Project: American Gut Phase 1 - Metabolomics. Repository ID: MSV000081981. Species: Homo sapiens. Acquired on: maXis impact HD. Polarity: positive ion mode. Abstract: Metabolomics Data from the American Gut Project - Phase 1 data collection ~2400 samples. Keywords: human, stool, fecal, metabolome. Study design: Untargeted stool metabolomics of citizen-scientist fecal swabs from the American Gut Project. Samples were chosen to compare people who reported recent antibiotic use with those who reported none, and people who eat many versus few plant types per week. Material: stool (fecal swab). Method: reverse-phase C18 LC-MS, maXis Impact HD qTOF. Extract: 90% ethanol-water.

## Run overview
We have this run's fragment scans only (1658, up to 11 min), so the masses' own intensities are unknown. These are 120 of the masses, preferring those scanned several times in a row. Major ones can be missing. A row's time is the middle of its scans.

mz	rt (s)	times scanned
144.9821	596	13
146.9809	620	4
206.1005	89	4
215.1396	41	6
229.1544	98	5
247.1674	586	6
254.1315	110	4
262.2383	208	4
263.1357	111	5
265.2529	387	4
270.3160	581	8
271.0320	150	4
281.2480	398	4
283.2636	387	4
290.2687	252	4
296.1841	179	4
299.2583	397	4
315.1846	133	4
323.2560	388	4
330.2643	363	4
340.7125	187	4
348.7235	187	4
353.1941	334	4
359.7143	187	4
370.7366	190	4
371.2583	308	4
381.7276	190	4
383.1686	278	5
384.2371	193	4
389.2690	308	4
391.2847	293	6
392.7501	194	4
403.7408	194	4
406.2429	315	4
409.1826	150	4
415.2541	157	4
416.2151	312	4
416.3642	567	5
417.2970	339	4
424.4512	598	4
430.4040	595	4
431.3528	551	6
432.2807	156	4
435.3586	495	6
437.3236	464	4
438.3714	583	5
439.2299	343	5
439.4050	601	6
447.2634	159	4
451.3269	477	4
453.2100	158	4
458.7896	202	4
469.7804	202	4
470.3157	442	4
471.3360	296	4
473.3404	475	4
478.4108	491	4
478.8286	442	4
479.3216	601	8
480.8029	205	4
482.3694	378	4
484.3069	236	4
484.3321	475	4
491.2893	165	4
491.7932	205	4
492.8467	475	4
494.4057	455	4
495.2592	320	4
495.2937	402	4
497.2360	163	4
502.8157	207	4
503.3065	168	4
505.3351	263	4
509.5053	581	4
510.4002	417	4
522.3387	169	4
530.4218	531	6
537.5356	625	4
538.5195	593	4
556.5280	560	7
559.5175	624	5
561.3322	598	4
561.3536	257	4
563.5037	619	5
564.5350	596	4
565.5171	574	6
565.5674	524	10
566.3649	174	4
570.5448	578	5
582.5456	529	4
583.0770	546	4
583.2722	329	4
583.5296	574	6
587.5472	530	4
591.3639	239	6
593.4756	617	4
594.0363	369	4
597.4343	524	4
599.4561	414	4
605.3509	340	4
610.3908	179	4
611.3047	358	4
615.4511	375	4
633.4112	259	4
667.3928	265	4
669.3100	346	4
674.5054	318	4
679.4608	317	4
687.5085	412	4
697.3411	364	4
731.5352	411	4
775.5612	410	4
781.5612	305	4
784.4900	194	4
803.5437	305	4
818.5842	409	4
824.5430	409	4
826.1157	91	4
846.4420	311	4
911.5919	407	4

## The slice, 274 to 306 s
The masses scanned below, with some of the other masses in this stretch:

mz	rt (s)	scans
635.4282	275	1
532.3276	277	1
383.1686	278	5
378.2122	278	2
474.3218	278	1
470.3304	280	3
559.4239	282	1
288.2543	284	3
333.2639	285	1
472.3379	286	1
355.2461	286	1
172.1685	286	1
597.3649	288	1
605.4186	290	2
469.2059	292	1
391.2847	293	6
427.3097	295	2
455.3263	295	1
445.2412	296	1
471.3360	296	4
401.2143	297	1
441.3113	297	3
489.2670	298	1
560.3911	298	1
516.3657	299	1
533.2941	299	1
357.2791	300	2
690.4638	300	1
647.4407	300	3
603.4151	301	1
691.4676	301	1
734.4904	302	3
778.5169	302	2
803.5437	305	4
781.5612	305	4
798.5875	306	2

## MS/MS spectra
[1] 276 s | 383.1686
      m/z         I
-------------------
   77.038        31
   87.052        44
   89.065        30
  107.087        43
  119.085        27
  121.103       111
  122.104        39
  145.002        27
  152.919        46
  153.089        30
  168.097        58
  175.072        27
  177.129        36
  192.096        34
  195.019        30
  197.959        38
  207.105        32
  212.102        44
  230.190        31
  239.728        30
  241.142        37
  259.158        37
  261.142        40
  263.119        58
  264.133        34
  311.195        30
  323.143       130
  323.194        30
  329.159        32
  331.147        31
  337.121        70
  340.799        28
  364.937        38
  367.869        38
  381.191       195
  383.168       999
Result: Tentative composition C17H28NaO8+. A better scan would help confirm this.

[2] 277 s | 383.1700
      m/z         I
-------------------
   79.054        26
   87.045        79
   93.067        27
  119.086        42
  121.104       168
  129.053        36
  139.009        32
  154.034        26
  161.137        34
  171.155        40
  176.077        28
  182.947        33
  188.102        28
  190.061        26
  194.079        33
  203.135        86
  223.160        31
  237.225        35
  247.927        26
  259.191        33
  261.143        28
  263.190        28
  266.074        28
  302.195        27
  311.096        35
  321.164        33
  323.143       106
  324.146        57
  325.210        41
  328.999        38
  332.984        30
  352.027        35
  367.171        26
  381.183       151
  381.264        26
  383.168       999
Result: Tentative composition C17H28NaO8+. A better scan would help confirm this.

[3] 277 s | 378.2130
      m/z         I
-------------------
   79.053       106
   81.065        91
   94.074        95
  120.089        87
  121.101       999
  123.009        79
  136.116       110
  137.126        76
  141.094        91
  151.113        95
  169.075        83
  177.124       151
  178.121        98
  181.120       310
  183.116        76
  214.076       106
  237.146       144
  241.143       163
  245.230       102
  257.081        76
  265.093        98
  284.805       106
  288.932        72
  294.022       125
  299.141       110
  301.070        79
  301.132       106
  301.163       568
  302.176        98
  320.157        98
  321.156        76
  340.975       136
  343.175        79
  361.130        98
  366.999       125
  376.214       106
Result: Tentative composition C17H32NO8+.

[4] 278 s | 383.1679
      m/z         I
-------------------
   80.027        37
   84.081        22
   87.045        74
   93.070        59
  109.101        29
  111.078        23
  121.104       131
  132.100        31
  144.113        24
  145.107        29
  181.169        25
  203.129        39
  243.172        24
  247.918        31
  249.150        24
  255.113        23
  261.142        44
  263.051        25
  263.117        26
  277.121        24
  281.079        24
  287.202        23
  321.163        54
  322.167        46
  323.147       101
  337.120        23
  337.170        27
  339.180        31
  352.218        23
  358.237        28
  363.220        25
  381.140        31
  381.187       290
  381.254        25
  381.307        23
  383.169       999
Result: Tentative composition C17H28NaO8+. A better scan would help confirm this.

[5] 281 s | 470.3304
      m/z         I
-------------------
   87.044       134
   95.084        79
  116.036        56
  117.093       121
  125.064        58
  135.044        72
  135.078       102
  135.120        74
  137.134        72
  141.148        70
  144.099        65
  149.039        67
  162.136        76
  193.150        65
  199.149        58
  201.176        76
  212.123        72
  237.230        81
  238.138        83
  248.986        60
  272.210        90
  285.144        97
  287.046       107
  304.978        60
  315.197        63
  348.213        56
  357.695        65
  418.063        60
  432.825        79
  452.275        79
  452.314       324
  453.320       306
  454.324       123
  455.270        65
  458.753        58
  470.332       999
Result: Low-mass fragments fit 87.044 C4H7O2+. Formula: undetermined. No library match.

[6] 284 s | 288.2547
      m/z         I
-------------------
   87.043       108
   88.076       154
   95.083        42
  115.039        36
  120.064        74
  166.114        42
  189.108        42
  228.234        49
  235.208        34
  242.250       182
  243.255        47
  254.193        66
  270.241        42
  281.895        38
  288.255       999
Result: Losses from the precursor: CH2O2 to 242.250, C2H4O2 to 228.234. Low-mass fragments fit 88.076 C4H10NO+. Formula: undetermined. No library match.

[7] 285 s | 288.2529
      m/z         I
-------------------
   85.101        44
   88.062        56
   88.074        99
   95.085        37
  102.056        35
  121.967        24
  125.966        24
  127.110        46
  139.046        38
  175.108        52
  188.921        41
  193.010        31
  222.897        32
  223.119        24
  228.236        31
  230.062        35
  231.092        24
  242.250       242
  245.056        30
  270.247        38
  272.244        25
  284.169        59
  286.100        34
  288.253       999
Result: Ion C16H34NO3+, likely [M+H]+ of C16H33NO3; structure open.

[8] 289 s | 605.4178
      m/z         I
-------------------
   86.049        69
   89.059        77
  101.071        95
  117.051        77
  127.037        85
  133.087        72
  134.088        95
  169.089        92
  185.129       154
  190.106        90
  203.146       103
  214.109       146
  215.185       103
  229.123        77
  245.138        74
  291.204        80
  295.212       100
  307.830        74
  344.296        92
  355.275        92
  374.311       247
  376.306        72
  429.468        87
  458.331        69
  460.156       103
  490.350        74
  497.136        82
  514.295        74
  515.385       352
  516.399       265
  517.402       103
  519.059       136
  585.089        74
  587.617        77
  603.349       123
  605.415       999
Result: Low-mass fragments fit 133.087 C6H13O3+, 101.071 C4H9N2O+, 89.059 C4H9O2+. Commonly read as 133.087 (polyethylene glycol unit), 89.059 (polyethylene glycol unit), though other structures fit. Formula: undetermined. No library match.

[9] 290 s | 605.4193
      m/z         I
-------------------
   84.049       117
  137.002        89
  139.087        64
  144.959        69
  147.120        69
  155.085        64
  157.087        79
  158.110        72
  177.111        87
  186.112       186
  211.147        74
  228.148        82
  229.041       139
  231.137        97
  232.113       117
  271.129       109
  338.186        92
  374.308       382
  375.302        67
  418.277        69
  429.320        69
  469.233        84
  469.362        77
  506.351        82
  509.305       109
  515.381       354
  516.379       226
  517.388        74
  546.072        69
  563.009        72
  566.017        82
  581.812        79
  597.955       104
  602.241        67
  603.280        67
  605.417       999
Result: Low-mass fragments fit 155.085 C12H11+, 139.087 C7H11N2O+. Formula: undetermined. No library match.

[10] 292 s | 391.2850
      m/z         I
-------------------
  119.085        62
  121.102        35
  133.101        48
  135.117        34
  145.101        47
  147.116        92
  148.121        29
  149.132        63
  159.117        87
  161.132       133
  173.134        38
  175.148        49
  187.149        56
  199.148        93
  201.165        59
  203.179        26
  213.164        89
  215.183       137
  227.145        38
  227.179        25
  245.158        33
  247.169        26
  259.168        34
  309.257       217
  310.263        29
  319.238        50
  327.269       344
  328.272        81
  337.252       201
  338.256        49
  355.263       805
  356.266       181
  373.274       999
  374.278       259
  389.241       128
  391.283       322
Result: [M+H]+ of C24H38O4. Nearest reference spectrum 12-Ketolithocholic acid, C1C(O)CCC2(C)C1CCC1C2CC(=O)C2(C)C(C(C)CCC(=O)O)CCC12; the fit is partial, so an isomer is as likely. Belongs to Steroids and steroid derivatives.
Peak assignments:
  m/z 119.085 C9H11+
  m/z 121.102 C9H13+
  m/z 133.101 C10H13+
  m/z 135.117 C10H15+
  m/z 145.101 C11H13+
  m/z 147.116 C11H15+
  m/z 149.132 C11H17+
  m/z 159.117 C12H15+
  m/z 161.132 C12H17+
  m/z 175.148 C13H19+
  m/z 199.148 C15H19+
  m/z 213.164 C16H21+
  m/z 227.179 C17H23+
  m/z 247.169 C16H23O2+
  m/z 259.168 C17H23O2+
  m/z 309.257 C23H33+
  m/z 327.269 C23H35O+ (CH2O2 + H2O lost)
  m/z 337.252 C24H33O+ (3 H2O lost)
  m/z 355.263 C24H35O2+ (2 H2O lost)
  m/z 373.274 C24H37O3+ (H2O lost)
  m/z 391.283 C24H39O4+ precursor

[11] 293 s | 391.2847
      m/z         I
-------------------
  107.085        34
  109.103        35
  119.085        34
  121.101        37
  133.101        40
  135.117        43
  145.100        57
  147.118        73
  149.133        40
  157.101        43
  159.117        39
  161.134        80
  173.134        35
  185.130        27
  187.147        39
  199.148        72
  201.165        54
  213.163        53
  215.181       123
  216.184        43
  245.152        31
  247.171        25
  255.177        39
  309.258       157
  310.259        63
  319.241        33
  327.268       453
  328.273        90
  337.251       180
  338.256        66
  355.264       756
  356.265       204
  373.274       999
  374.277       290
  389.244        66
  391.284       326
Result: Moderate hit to 12-Ketolithocholic acid, CC(CCC(=O)O)C1CCC2C3CCC4CC(O)CCC4(C)C3CC(=O)C12C; C24H38O4 as [M+H]+. The formula is firmer than the structure. Compound class: Steroids and steroid derivatives.
Peak assignments:
  m/z 107.085 C8H11+
  m/z 119.085 C9H11+
  m/z 121.101 C9H13+
  m/z 133.101 C10H13+
  m/z 135.117 C10H15+
  m/z 149.133 C11H17+
  m/z 157.101 C12H13+
  m/z 159.117 C12H15+
  m/z 187.147 C14H19+
  m/z 199.148 C15H19+
  m/z 213.163 C16H21+
  m/z 245.152 C16H21O2+
  m/z 309.258 C23H33+
  m/z 319.241 C24H31+
  m/z 327.268 C23H35O+ (CH2O2 + H2O lost)
  m/z 337.251 C24H33O+ (3 H2O lost)
  m/z 355.264 C24H35O2+ (2 H2O lost)
  m/z 373.274 C24H37O3+ (H2O lost)
  m/z 391.284 C24H39O4+ precursor

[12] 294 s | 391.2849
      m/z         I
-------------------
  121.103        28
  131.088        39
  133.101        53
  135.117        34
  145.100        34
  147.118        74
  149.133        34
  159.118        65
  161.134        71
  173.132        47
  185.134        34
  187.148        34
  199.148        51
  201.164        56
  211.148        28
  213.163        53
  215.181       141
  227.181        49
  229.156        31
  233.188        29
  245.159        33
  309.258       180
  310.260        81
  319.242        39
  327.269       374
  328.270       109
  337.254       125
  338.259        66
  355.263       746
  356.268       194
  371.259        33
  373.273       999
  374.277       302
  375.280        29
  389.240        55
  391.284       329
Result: [M+H]+ of C24H38O4. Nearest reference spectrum 12-Ketolithocholic acid, CC(CCC(=O)O)C1CCC2C3CCC4CC(O)CCC4(C)C3CC(=O)C12C; the fit is partial, so an isomer is as likely. Class: Lipids and lipid-like molecules / Steroids and steroid derivatives.
Peak assignments:
  m/z 133.101 C10H13+
  m/z 135.117 C10H15+
  m/z 149.133 C11H17+
  m/z 173.132 C13H17+
  m/z 187.148 C14H19+
  m/z 199.148 C15H19+
  m/z 201.164 C15H21+
  m/z 211.148 C16H19+
  m/z 213.163 C16H21+
  m/z 309.258 C23H33+
  m/z 319.242 C24H31+
  m/z 327.269 C23H35O+ (CH2O2 + H2O lost)
  m/z 355.263 C24H35O2+ (2 H2O lost)
  m/z 373.273 C24H37O3+ (H2O lost)
  m/z 391.284 C24H39O4+ precursor

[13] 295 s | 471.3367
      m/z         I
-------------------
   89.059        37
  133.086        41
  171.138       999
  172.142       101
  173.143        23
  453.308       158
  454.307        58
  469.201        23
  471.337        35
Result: Low-mass fragments fit 171.138 C10H19O2+. Tentative formulas, best first: C24H47N4O3S+ 0.13. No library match.

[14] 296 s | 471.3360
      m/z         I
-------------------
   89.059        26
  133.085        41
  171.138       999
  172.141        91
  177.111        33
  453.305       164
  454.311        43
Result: Low-mass fragments fit 171.138 C10H19O2+. Tentative formulas, best first: C24H47N4O3S+ 0.29. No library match.

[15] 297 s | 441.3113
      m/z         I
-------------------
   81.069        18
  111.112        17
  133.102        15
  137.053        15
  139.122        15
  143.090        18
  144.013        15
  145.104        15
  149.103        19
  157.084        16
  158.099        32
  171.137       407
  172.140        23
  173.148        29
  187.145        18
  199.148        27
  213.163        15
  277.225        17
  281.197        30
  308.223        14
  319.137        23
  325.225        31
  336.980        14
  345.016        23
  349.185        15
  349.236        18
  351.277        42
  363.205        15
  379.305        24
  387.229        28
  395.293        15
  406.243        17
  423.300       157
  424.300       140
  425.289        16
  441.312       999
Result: Tentative composition C27H41N2O3+. Estimated probability 0.82.
Peak assignments:
  m/z 81.069 C6H9+
  m/z 171.137 C10H19O2+
  m/z 199.148 C15H19+
  m/z 277.225 C17H29N2O+
  m/z 325.225 C21H29N2O+
  m/z 351.277 C24H35N2+ (C3H6O3 lost)
  m/z 423.300 C27H39N2O2+ (H2O lost)
  m/z 441.312 C27H41N2O3+ precursor

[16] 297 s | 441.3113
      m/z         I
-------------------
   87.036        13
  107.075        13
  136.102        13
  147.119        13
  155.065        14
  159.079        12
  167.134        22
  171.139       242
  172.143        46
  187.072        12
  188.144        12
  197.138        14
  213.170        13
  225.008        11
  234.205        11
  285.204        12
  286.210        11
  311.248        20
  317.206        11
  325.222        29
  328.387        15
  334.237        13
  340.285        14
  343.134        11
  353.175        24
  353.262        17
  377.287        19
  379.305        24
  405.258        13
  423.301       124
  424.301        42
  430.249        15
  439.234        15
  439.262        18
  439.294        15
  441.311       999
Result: Tentative composition C27H41N2O3+. A better scan would help confirm this.

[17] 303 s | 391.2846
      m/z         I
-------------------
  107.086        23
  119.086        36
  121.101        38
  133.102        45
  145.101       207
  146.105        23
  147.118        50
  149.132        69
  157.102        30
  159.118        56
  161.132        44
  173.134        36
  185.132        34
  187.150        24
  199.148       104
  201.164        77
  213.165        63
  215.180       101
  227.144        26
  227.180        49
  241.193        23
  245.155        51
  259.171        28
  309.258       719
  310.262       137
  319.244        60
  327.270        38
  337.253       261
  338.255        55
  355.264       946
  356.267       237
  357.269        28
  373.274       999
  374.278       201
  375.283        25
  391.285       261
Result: [M+H]+ of 12-Ketolithocholic acid (C24H38O4); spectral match. CC(CCC(=O)O)C1CCC2C3CCC4CC(O)CCC4(C)C3CC(=O)C12C A positional isomer or stereoisomer could give the same spectrum. Class: Lipids and lipid-like molecules / Steroids and steroid derivatives.
Peak assignments:
  m/z 145.101 C11H13+
  m/z 149.132 C11H17+
  m/z 161.132 C12H17+
  m/z 199.148 C15H19+
  m/z 201.164 C15H21+
  m/z 213.165 C16H21+
  m/z 215.180 C16H23+
  m/z 227.180 C17H23+
  m/z 309.258 C23H33+
  m/z 337.253 C24H33O+ (3 H2O lost)
  m/z 355.264 C24H35O2+ (2 H2O lost)
  m/z 373.274 C24H37O3+ (H2O lost)
  m/z 391.285 C24H39O4+ precursor

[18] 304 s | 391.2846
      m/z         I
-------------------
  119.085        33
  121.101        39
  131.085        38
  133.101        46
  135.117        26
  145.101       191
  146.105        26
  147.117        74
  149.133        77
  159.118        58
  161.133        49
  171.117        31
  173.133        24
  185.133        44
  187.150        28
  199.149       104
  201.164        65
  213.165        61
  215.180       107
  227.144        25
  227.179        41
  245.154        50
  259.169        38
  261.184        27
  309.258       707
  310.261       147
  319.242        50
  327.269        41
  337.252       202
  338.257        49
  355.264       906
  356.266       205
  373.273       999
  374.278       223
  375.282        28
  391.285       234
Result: Tentative: 12-Ketolithocholic acid (C24H38O4, [M+H]+), CC(CCC(=O)O)C1CCC2C3CCC4CC(O)CCC4(C)C3CC(=O)C12C, or a close isomer. (Lipids and lipid-like molecules > Steroids and steroid derivatives).
Peak assignments:
  m/z 119.085 C9H11+
  m/z 121.101 C9H13+
  m/z 131.085 C10H11+
  m/z 133.101 C10H13+
  m/z 135.117 C10H15+
  m/z 145.101 C11H13+
  m/z 147.117 C11H15+
  m/z 149.133 C11H17+
  m/z 161.133 C12H17+
  m/z 171.117 C13H15+
  m/z 173.133 C13H17+
  m/z 201.164 C15H21+
  m/z 213.165 C16H21+
  m/z 215.180 C16H23+
  m/z 227.179 C17H23+
  m/z 245.154 C16H21O2+
  m/z 259.169 C17H23O2+
  m/z 309.258 C23H33+
  m/z 319.242 C24H31+
  m/z 327.269 C23H35O+ (CH2O2 + H2O lost)
  m/z 337.252 C24H33O+ (3 H2O lost)
  m/z 355.264 C24H35O2+ (2 H2O lost)
  m/z 373.273 C24H37O3+ (H2O lost)
  m/z 391.285 C24H39O4+ precursor

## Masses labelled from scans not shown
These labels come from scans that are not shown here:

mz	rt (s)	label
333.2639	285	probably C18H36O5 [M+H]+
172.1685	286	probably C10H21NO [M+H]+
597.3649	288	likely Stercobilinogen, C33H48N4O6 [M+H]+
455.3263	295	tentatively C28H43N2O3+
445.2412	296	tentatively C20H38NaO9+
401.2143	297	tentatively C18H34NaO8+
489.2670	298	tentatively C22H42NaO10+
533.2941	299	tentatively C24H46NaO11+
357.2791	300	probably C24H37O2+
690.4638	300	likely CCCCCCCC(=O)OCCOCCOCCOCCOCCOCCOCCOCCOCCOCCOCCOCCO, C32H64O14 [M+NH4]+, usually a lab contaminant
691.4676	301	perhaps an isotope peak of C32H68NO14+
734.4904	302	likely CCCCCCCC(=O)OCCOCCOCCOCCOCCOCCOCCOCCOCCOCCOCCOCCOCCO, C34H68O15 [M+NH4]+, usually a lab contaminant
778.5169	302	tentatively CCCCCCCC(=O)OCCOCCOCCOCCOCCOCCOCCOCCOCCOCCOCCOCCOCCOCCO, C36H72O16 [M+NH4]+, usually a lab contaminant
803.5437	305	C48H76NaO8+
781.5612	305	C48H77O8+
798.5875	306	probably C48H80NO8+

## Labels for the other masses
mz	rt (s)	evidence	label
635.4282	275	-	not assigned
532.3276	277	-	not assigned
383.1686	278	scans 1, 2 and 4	tentatively C17H28NaO8+
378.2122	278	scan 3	tentatively C17H32NO8+
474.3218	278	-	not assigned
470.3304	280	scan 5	not assigned
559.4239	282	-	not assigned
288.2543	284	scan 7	probably C16H33NO3 [M+H]+
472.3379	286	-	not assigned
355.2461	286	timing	probably [M+Na]+ of the molecule that gives 333.2639 (C18H36O5)
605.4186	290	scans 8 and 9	not assigned
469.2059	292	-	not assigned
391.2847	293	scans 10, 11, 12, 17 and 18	putatively 12-Ketolithocholic acid, C24H38O4 [M+H]+
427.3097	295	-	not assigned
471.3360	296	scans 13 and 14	not assigned
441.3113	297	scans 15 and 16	tentatively C27H41N2O3+
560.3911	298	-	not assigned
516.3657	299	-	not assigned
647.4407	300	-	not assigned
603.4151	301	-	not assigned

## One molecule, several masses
- At 285 s, 2 masses probably come from one molecule, C18H36O5: 333.2639 [M+H]+ and 355.2461 [M+Na]+.